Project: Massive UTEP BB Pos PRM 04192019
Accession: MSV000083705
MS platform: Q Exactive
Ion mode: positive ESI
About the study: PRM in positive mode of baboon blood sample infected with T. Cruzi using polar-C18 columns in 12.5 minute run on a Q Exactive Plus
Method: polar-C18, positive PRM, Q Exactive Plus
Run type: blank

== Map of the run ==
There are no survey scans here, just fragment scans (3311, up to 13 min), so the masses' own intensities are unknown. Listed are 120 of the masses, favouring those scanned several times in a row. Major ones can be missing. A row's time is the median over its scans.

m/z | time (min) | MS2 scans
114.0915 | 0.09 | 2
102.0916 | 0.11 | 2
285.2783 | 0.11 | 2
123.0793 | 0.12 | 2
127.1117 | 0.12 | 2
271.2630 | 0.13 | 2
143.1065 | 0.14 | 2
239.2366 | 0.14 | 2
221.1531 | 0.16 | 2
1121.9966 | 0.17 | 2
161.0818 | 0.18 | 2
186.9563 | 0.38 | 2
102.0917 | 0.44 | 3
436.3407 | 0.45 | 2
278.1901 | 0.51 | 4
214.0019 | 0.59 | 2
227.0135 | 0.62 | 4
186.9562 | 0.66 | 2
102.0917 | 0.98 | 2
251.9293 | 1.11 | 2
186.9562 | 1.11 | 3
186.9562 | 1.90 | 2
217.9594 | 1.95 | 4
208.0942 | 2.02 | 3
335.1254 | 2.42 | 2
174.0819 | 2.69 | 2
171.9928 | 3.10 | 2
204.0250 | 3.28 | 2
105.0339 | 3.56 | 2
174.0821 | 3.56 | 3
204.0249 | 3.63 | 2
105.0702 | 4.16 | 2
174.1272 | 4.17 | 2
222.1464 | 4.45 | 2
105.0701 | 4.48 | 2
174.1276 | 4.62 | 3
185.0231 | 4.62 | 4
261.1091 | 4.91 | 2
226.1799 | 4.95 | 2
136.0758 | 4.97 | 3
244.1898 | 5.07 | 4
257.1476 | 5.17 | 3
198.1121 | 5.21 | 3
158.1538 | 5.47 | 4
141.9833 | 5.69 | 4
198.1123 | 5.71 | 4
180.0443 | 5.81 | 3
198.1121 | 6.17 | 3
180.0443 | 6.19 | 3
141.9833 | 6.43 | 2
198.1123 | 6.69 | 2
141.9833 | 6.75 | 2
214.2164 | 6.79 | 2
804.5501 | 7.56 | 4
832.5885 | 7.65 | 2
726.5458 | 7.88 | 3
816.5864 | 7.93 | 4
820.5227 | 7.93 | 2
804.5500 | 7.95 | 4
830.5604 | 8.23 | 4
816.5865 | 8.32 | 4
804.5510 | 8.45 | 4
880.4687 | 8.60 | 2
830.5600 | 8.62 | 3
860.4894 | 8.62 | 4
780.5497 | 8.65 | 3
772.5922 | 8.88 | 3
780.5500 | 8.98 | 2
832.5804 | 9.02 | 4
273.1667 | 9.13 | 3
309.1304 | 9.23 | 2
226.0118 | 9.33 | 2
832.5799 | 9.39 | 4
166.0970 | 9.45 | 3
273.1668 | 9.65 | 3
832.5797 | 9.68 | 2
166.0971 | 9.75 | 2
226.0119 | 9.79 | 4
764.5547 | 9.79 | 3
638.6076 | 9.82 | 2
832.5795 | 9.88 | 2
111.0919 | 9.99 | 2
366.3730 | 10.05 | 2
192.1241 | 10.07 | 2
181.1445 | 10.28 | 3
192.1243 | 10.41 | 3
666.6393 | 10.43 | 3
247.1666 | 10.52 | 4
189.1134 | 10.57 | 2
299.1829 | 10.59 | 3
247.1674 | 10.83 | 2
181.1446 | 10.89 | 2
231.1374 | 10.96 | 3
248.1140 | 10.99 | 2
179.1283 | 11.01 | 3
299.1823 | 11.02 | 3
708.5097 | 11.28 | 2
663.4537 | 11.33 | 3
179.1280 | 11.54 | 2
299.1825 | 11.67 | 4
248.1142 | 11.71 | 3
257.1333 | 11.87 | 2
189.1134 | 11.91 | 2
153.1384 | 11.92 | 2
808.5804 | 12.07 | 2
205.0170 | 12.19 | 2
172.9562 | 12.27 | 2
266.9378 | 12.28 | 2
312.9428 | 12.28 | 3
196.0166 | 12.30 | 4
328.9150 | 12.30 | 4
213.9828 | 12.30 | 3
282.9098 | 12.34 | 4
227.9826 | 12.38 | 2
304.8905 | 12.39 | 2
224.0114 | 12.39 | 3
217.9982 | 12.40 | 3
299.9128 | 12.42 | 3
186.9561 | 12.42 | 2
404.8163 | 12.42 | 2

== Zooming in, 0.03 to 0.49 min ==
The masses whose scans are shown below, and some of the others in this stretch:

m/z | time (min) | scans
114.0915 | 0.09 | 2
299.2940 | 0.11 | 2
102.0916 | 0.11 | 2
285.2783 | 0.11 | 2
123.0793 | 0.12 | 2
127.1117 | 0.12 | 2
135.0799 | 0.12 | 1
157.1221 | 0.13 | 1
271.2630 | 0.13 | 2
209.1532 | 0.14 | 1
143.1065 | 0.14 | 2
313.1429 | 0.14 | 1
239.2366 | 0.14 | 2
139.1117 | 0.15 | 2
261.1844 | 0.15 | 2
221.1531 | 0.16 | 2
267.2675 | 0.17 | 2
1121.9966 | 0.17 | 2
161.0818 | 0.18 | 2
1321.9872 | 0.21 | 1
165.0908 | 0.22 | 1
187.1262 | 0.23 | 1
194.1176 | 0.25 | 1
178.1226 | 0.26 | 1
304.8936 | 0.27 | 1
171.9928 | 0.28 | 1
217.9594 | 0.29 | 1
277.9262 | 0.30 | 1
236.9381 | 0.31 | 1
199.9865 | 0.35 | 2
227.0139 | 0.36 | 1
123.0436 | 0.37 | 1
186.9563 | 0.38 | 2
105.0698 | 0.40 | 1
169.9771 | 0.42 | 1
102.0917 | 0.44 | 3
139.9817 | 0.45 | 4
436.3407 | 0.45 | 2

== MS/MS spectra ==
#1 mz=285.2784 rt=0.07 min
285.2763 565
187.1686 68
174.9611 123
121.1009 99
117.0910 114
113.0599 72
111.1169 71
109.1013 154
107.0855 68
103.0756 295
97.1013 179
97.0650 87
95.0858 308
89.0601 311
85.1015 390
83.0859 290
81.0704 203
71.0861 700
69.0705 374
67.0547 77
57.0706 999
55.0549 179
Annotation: Tentative: Methyl heptadecanoate (C18H36O2, [M+H]+), CCCCCCCCCCCCCCCCC(=O)OC, or a close isomer. Lipid shorthand: FA 17:0 methyl ester. The spectrum does not place double bonds or branches.
Peak formulas, by exact mass: 57.0706: C4H9+ | 67.0547: C5H7+ | 69.0705: C5H9+ | 71.0861: C5H11+ | 81.0704: C6H9+ | 83.0859: C6H11+ | 95.0858: C7H11+ | 103.0756: C5H11O2+ (loss of C13H26) | 285.2763: C18H37O2+ precursor

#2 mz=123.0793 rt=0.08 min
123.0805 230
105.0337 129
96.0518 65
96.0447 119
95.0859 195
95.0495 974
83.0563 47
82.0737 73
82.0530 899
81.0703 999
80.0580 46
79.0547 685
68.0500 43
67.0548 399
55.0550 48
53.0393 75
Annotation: Composition C8H11O+; not identified further. (p = 0.92).
Peak formulas, by exact mass: 53.0393: C4H5+ (loss of C4H6O) | 55.0550: C4H7+ (loss of C4H4O) | 67.0548: C5H7+ (loss of C3H4O) | 79.0547: C6H7+ (loss of C2H4O) | 81.0703: C6H9+ (loss of C2H2O) | 95.0495: C6H7O+ (loss of C2H4) | 95.0859: C7H11+ (loss of CO) | 123.0805: C8H11O+ precursor

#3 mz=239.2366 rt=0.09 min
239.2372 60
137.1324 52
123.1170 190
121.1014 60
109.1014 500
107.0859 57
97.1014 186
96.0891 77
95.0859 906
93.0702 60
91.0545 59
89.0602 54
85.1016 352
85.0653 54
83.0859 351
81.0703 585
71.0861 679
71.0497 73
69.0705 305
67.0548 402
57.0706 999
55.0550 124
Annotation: Composition C16H31O+; not identified further. (p = 1.00).
Peak formulas, by exact mass: 55.0550: C4H7+ (loss of C12H24O) | 57.0706: C4H9+ (loss of C12H22O) | 67.0548: C5H7+ (loss of C11H24O) | 69.0705: C5H9+ (loss of C11H22O) | 71.0497: C4H7O+ (loss of C12H24) | 71.0861: C5H11+ (loss of C11H20O) | 81.0703: C6H9+ (loss of C10H22O) | 83.0859: C6H11+ (loss of C10H20O) | 85.0653: C5H9O+ (loss of C11H22) | 85.1016: C6H13+ (loss of C10H18O) | 93.0702: C7H9+ | 95.0859: C7H11+ (loss of C9H20O) | 97.1014: C7H13+ (loss of C9H18O) | 107.0859: C8H11+ | 109.1014: C8H13+ (loss of C8H18O) | 121.1014: C9H13+ | 123.1170: C9H15+ (loss of C7H16O) | 137.1324: C10H17+ (loss of C6H14O) | 239.2372: C16H31O+ precursor

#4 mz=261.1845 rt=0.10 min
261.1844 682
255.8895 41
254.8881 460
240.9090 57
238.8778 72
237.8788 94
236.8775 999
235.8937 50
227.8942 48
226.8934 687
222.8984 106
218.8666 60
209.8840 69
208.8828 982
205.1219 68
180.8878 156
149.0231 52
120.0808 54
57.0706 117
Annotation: Best ion formula, uncertain: C17H25O2+. This scan alone may not settle the call. Some main peaks are unassigned, so the spectrum may be mixed.

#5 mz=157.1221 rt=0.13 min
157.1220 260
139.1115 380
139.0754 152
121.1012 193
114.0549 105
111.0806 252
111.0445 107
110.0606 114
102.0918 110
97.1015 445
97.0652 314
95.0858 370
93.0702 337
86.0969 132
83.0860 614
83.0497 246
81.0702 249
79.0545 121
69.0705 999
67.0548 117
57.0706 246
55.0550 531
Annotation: Precursor loses H2O to 139.1115, 2 H2O to 121.1012, C2H6O to 111.0806, C2H4O2 to 97.1015. Small ions: 102.0918 C5H12NO+, 97.1015 C7H13+, 95.0858 C7H11+, 86.0969 C5H12N+, 83.0860 C6H11+, 83.0497 C5H7O+, 81.0702 C6H9+, 69.0705 C5H9+, 67.0548 C5H7+, 57.0706 C4H9+, 55.0550 C4H7+.

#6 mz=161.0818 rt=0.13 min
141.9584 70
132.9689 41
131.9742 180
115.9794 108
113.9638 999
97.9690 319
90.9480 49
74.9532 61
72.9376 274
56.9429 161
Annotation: Reads as inorganic or metal-containing ion. (p = 0.80)

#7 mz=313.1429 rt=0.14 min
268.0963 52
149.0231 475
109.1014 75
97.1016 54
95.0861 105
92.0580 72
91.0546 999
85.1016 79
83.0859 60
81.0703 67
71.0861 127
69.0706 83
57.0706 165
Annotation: Benzyl butyl phthalate, CCCCOC(=O)c1ccccc1C(=O)OCc1ccccc1 or a close isomer (C19H20O4, [M+H]+). (p = 0.91).
Candidates for C19H20O4 [M+H]+, with the chance of each: Benzyl butyl phthalate, CCCCOC(=O)c1ccccc1C(=O)OCc1ccccc1, p=44% | other, p=56%
Peak formulas, by exact mass: 57.0706: C4H9+ | 69.0706: C5H9+ | 71.0861: C5H11+ | 81.0703: C6H9+ | 83.0859: C6H11+ | 85.1016: C6H13+ | 91.0546: C7H7+ | 95.0861: C7H11+ | 97.1016: C7H13+ | 109.1014: C8H13+ | 149.0231: C8H5O3+ (loss of C11H16O)

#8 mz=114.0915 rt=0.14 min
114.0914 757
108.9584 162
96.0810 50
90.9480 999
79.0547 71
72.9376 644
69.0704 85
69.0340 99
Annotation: Best ion formula, uncertain: C6H12NO+. Some main peaks are unassigned, so the spectrum may be mixed.

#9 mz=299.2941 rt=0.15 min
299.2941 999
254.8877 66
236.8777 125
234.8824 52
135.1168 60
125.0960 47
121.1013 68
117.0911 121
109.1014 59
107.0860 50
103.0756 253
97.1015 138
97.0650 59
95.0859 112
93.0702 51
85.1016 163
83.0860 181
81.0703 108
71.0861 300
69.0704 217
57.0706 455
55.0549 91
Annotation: C19H39O2+; most likely C19H38O2 as [M+H]+. No structure assigned. (p = 0.96).
Peak formulas, by exact mass: 55.0549: C4H7+ | 57.0706: C4H9+ | 69.0704: C5H9+ | 71.0861: C5H11+ | 81.0703: C6H9+ | 83.0860: C6H11+ | 85.1016: C6H13+ | 93.0702: C7H9+ | 95.0859: C7H11+ | 97.0650: C6H9O+ | 97.1015: C7H13+ | 103.0756: C5H11O2+ (loss of C14H28) | 107.0860: C8H11+ | 109.1014: C8H13+ | 117.0911: C6H13O2+ (loss of C13H26) | 121.1013: C9H13+ | 125.0960: C8H13O+ | 135.1168: C10H15+ | 299.2941: C19H39O2+ precursor

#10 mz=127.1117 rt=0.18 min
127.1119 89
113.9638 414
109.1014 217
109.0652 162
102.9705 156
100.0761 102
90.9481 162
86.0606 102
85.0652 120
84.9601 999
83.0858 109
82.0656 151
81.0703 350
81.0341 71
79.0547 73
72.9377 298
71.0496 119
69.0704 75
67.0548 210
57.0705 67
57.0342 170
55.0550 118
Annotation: Composition C8H15O+; not identified further. Some main peaks are unassigned, so the spectrum may be mixed.

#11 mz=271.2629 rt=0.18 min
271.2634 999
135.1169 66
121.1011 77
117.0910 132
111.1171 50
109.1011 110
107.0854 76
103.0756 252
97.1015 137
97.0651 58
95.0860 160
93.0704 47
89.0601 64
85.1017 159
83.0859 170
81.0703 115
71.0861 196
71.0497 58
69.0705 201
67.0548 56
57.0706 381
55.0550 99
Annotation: C17H35O2+; most likely C17H34O2 as [M+H]+. No structure assigned. (p = 0.98).
Candidates for C17H34O2 [M+H]+, with the chance of each: Methyl hexadecanoate, CCCCCCCCCCCCCCCC(=O)OC, p=38% | other, p=62%
Peak formulas, by exact mass: 55.0550: C4H7+ | 57.0706: C4H9+ | 67.0548: C5H7+ | 69.0705: C5H9+ | 71.0497: C4H7O+ | 71.0861: C5H11+ | 81.0703: C6H9+ | 83.0859: C6H11+ (loss of C11H24O2) | 85.1017: C6H13+ (loss of C11H22O2) | 93.0704: C7H9+ | 95.0860: C7H11+ | 97.0651: C6H9O+ | 97.1015: C7H13+ (loss of C10H22O2) | 103.0756: C5H11O2+ (loss of C12H24) | 107.0854: C8H11+ | 109.1011: C8H13+ | 111.1171: C8H15+ (loss of C9H20O2) | 117.0910: C6H13O2+ (loss of C11H22) | 121.1011: C9H13+ | 135.1169: C10H15+ | 271.2634: C17H35O2+ precursor

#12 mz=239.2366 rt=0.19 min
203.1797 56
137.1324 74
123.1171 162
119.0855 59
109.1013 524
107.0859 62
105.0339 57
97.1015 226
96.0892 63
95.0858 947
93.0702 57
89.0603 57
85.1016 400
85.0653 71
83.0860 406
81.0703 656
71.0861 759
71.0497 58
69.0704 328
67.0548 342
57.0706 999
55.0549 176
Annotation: Composition C16H31O+; not identified further. (p = 1.00).
Peak formulas, by exact mass: 55.0549: C4H7+ (loss of C12H24O) | 57.0706: C4H9+ (loss of C12H22O) | 67.0548: C5H7+ (loss of C11H24O) | 69.0704: C5H9+ (loss of C11H22O) | 71.0497: C4H7O+ (loss of C12H24) | 71.0861: C5H11+ (loss of C11H20O) | 81.0703: C6H9+ (loss of C10H22O) | 83.0860: C6H11+ (loss of C10H20O) | 85.0653: C5H9O+ (loss of C11H22) | 85.1016: C6H13+ (loss of C10H18O) | 93.0702: C7H9+ | 95.0858: C7H11+ (loss of C9H20O) | 97.1015: C7H13+ (loss of C9H18O) | 107.0859: C8H11+ | 109.1013: C8H13+ (loss of C8H18O) | 123.1171: C9H15+ (loss of C7H16O) | 137.1324: C10H17+ (loss of C6H14O)

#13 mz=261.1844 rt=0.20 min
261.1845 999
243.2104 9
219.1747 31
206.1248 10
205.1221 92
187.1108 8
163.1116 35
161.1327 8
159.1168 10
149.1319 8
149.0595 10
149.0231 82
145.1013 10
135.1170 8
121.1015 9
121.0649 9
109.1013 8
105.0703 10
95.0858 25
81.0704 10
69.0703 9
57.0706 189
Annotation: Composition C17H25O2+; not identified further. (p = 0.99).
Candidates for C17H24O2 [M+H]+, with the chance of each: 1-(3,5-ditert-butyl-4-hydroxyphenyl)prop-2-en-1-one, C=CC(=O)c1cc(C(C)(C)C)c(O)c(C(C)(C)C)c1, p=11% | 6,8-ditert-butyl-3,4-dihydrochromen-2-one, CC(C)(C)c1cc2c(c(C(C)(C)C)c1)OC(=O)CC2, p=3% | CC(=O)c1cc(C(C)(C)C)c(C=O)c(C(C)(C)C)c1 (in silico), p=3% | other, p=83%
Peak formulas, by exact mass: 57.0706: C4H9+ | 69.0703: C5H9+ (loss of C12H16O2) | 81.0704: C6H9+ (loss of C11H16O2) | 95.0858: C7H11+ (loss of C10H14O2) | 105.0703: C8H9+ (loss of C9H16O2) | 109.1013: C8H13+ (loss of C9H12O2) | 121.0649: C8H9O+ (loss of C9H16O) | 121.1015: C9H13+ (loss of C8H12O2) | 135.1170: C10H15+ (loss of C7H10O2) | 145.1013: C11H13+ (loss of C6H12O2) | 149.0595: C9H9O2+ (loss of C8H16) | 149.1319: C11H17+ (loss of C6H8O2) | 159.1168: C12H15+ (loss of C5H10O2) | 161.1327: C12H17+ (loss of C5H8O2) | 163.1116: C11H15O+ (loss of C6H10O) | 187.1108: C13H15O+ (loss of C4H10O) | 205.1221: C13H17O2+ (loss of C4H8) | 219.1747: C15H23O+ (loss of C2H2O) | 261.1845: C17H25O2+ precursor

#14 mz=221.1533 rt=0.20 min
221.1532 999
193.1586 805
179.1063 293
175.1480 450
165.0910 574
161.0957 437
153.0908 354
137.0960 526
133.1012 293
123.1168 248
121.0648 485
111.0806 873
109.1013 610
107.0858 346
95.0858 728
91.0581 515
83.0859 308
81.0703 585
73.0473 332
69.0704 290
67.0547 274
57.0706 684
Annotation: Composition C14H21O2+; not identified further. (p = 1.00).
Peak formulas, by exact mass: 57.0706: C4H9+ (loss of C10H12O2) | 67.0547: C5H7+ (loss of C9H14O2) | 69.0704: C5H9+ (loss of C9H12O2) | 81.0703: C6H9+ (loss of C8H12O2) | 83.0859: C6H11+ (loss of C8H10O2) | 95.0858: C7H11+ (loss of C7H10O2) | 107.0858: C8H11+ (loss of C6H10O2) | 109.1013: C8H13+ (loss of C6H8O2) | 111.0806: C7H11O+ (loss of C7H10O) | 121.0648: C8H9O+ (loss of C6H12O) | 123.1168: C9H15+ (loss of C5H6O2) | 133.1012: C10H13+ (loss of C4H8O2) | 137.0960: C9H13O+ (loss of C5H8O) | 153.0908: C9H13O2+ (loss of C5H8) | 161.0957: C11H13O+ (loss of C3H8O) | 165.0910: C10H13O2+ (loss of C4H8) | 175.1480: C13H19+ (loss of CH2O2) | 179.1063: C11H15O2+ (loss of C3H6) | 193.1586: C13H21O+ (loss of CO) | 221.1532: C14H21O2+ precursor

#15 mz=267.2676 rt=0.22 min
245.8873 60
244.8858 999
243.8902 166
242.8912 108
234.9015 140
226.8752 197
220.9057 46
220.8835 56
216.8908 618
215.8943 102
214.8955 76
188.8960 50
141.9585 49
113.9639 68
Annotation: Elutes with scan 1, and the two masses fit one molecule, C18H36O2, as [M+H]+ there and [M+H-H2O]+ here. So this ion is probably C18H35O+.

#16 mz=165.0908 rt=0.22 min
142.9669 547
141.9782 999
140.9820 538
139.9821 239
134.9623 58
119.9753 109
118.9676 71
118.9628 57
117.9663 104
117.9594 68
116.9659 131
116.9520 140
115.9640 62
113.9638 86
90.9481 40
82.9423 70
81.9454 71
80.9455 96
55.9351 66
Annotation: Best ion formula, uncertain: C10H13O2+. Some main peaks are unassigned, so the spectrum may be mixed.

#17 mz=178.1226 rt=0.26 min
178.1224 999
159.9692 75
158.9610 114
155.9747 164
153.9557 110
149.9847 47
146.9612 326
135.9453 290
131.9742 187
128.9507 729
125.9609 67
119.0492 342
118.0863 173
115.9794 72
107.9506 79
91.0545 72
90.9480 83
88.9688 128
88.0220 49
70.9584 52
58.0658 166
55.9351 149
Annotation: Best ion formula, uncertain: C11H16NO+. The call may need more than this one scan. Some main peaks are unassigned, so the spectrum may be mixed.

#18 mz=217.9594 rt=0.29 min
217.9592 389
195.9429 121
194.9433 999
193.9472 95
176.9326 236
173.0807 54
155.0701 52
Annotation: Reads as inorganic or metal-containing ion. (p = 0.80)

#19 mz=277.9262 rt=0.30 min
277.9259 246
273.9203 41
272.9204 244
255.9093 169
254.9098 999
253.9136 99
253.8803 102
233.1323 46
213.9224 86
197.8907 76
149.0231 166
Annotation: Reads as inorganic or metal-containing ion. (p = 0.80)

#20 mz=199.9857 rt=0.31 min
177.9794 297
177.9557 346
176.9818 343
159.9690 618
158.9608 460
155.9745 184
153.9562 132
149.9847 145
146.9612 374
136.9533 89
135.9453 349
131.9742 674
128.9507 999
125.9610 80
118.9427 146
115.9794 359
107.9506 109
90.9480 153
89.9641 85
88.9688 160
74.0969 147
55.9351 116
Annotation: Reads as inorganic or metal-containing ion. (p = 0.80)

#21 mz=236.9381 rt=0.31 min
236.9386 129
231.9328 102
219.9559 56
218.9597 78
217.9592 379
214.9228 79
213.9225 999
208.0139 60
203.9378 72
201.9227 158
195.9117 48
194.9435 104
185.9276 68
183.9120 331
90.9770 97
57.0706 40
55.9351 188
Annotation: Reads as inorganic or metal-containing ion. (p = 0.80)

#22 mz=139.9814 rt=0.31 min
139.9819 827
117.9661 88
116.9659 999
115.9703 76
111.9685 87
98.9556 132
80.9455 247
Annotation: Reads as inorganic or metal-containing ion. This scan alone may not settle the call. (p = 0.68)

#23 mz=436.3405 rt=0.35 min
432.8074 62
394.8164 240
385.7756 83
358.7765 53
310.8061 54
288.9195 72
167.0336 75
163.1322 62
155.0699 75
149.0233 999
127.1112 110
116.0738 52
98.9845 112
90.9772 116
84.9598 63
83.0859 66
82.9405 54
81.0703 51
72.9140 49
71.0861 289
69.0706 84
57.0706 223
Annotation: Composition C26H46NO4+; not identified further. (p = 0.94). Class: Benzene and substituted derivatives.
Candidates for C26H42O4 [M+NH4]+, with the chance of each: Diisononyl phthalate, CC(C)CCCCCCOC(=O)c1ccccc1C(=O)OCCCCCCC(C)C, p=29% | Dinonyl phthalate, CCCCCCCCCOC(=O)c1ccccc1C(=O)OCCCCCCCCC, p=5% | Octyl decyl phthalate, CCCCCCCCCCOC(=O)c1ccccc1C(=O)OCCCCCCCC, p=4% | other, p=62%
Peak formulas, by exact mass: 57.0706: C4H9+ | 69.0706: C5H9+ | 71.0861: C5H11+ | 81.0703: C6H9+ | 83.0859: C6H11+ | 127.1112: C8H15O+ | 149.0233: C8H5O3+ | 155.0699: C8H11O3+ | 163.1322: C8H19O3+ | 167.0336: C8H7O4+

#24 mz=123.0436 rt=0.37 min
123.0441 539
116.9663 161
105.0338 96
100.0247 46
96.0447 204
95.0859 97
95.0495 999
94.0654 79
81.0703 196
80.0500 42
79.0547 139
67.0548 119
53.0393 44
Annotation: C7H7O2+; most likely C7H6O2 as [M+H]+. No structure assigned. (p = 0.76).
Peak formulas, by exact mass: 53.0393: C4H5+ (loss of C3H2O2) | 67.0548: C5H7+ (loss of C2O2) | 79.0547: C6H7+ (loss of CO2) | 95.0495: C6H7O+ (loss of CO) | 105.0338: C7H5O+ (loss of H2O) | 123.0441: C7H7O2+ precursor

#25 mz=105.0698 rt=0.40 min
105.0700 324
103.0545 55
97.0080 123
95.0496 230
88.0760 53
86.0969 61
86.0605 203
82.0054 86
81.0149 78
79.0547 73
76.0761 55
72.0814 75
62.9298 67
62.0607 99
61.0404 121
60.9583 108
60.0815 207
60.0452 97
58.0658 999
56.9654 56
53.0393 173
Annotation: Composition C8H9+; not identified further. May be an in-source fragment.

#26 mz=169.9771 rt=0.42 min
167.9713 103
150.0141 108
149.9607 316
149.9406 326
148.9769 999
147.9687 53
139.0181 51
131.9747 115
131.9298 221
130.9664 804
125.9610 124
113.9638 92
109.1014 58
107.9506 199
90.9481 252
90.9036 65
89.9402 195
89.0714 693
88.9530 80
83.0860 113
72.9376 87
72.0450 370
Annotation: Reads as inorganic or metal-containing ion. (p = 0.80)

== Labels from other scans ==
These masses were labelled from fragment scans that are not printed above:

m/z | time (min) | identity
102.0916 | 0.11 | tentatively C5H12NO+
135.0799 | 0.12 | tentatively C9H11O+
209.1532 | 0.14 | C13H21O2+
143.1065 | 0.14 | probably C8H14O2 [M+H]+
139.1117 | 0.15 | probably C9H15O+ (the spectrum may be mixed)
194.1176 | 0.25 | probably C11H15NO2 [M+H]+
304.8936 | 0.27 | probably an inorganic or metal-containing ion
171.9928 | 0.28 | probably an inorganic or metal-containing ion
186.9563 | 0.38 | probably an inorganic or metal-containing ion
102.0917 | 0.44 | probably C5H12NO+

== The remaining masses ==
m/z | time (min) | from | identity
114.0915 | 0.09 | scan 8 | tentatively C6H12NO+ (the spectrum may be mixed)
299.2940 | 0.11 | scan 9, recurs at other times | probably C19H38O2 [M+H]+ (perhaps background, or a peak's tail)
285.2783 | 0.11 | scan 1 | tentatively Methyl heptadecanoate or an isomer, C18H36O2 [M+H]+, often an added standard
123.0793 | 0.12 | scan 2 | C8H11O+
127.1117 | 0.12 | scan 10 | probably C8H15O+ (the spectrum may be mixed)
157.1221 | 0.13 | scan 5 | unassigned
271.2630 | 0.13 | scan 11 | probably C17H34O2 [M+H]+
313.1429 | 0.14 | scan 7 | Benzyl butyl phthalate or an isomer, C19H20O4 [M+H]+, usually a lab contaminant
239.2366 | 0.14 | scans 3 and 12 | C16H31O+
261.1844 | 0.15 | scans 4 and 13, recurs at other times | tentatively C17H25O2+ (the spectrum may be mixed) (perhaps background, or a peak's tail)
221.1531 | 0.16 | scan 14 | C14H21O2+
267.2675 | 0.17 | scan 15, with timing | probably [M+H-H2O]+ of the molecule that gives 285.2783 (tentatively Methyl heptadecanoate or an isomer), often an added standard
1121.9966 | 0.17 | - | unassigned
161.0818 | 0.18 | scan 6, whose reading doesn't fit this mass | unassigned
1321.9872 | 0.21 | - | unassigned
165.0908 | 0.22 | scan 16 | tentatively C10H13O2+ (the spectrum may be mixed)
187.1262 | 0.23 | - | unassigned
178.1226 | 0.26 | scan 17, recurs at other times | tentatively C11H16NO+ (the spectrum may be mixed) (perhaps background, or a peak's tail)
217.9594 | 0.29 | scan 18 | probably an inorganic or metal-containing ion
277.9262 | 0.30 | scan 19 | probably an inorganic or metal-containing ion
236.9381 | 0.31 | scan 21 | probably an inorganic or metal-containing ion
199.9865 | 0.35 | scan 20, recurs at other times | probably an inorganic or metal-containing ion (perhaps background, or a peak's tail)
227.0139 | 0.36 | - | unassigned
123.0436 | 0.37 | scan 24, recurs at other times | probably C7H6O2 [M+H]+ (perhaps background, or a peak's tail)
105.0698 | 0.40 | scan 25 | probably C8H9+
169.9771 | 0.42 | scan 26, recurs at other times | probably an inorganic or metal-containing ion (perhaps background, or a peak's tail)
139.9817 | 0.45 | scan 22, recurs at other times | probably an inorganic or metal-containing ion (perhaps background, or a peak's tail)
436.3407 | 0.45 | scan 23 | C26H46NO4+

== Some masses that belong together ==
- At 0.11 min, 2 masses probably come from one molecule, tentatively Methyl heptadecanoate or an isomer (C18H36O2), often an added standard: 285.2783 [M+H]+ and 267.2675 [M+H-H2O]+.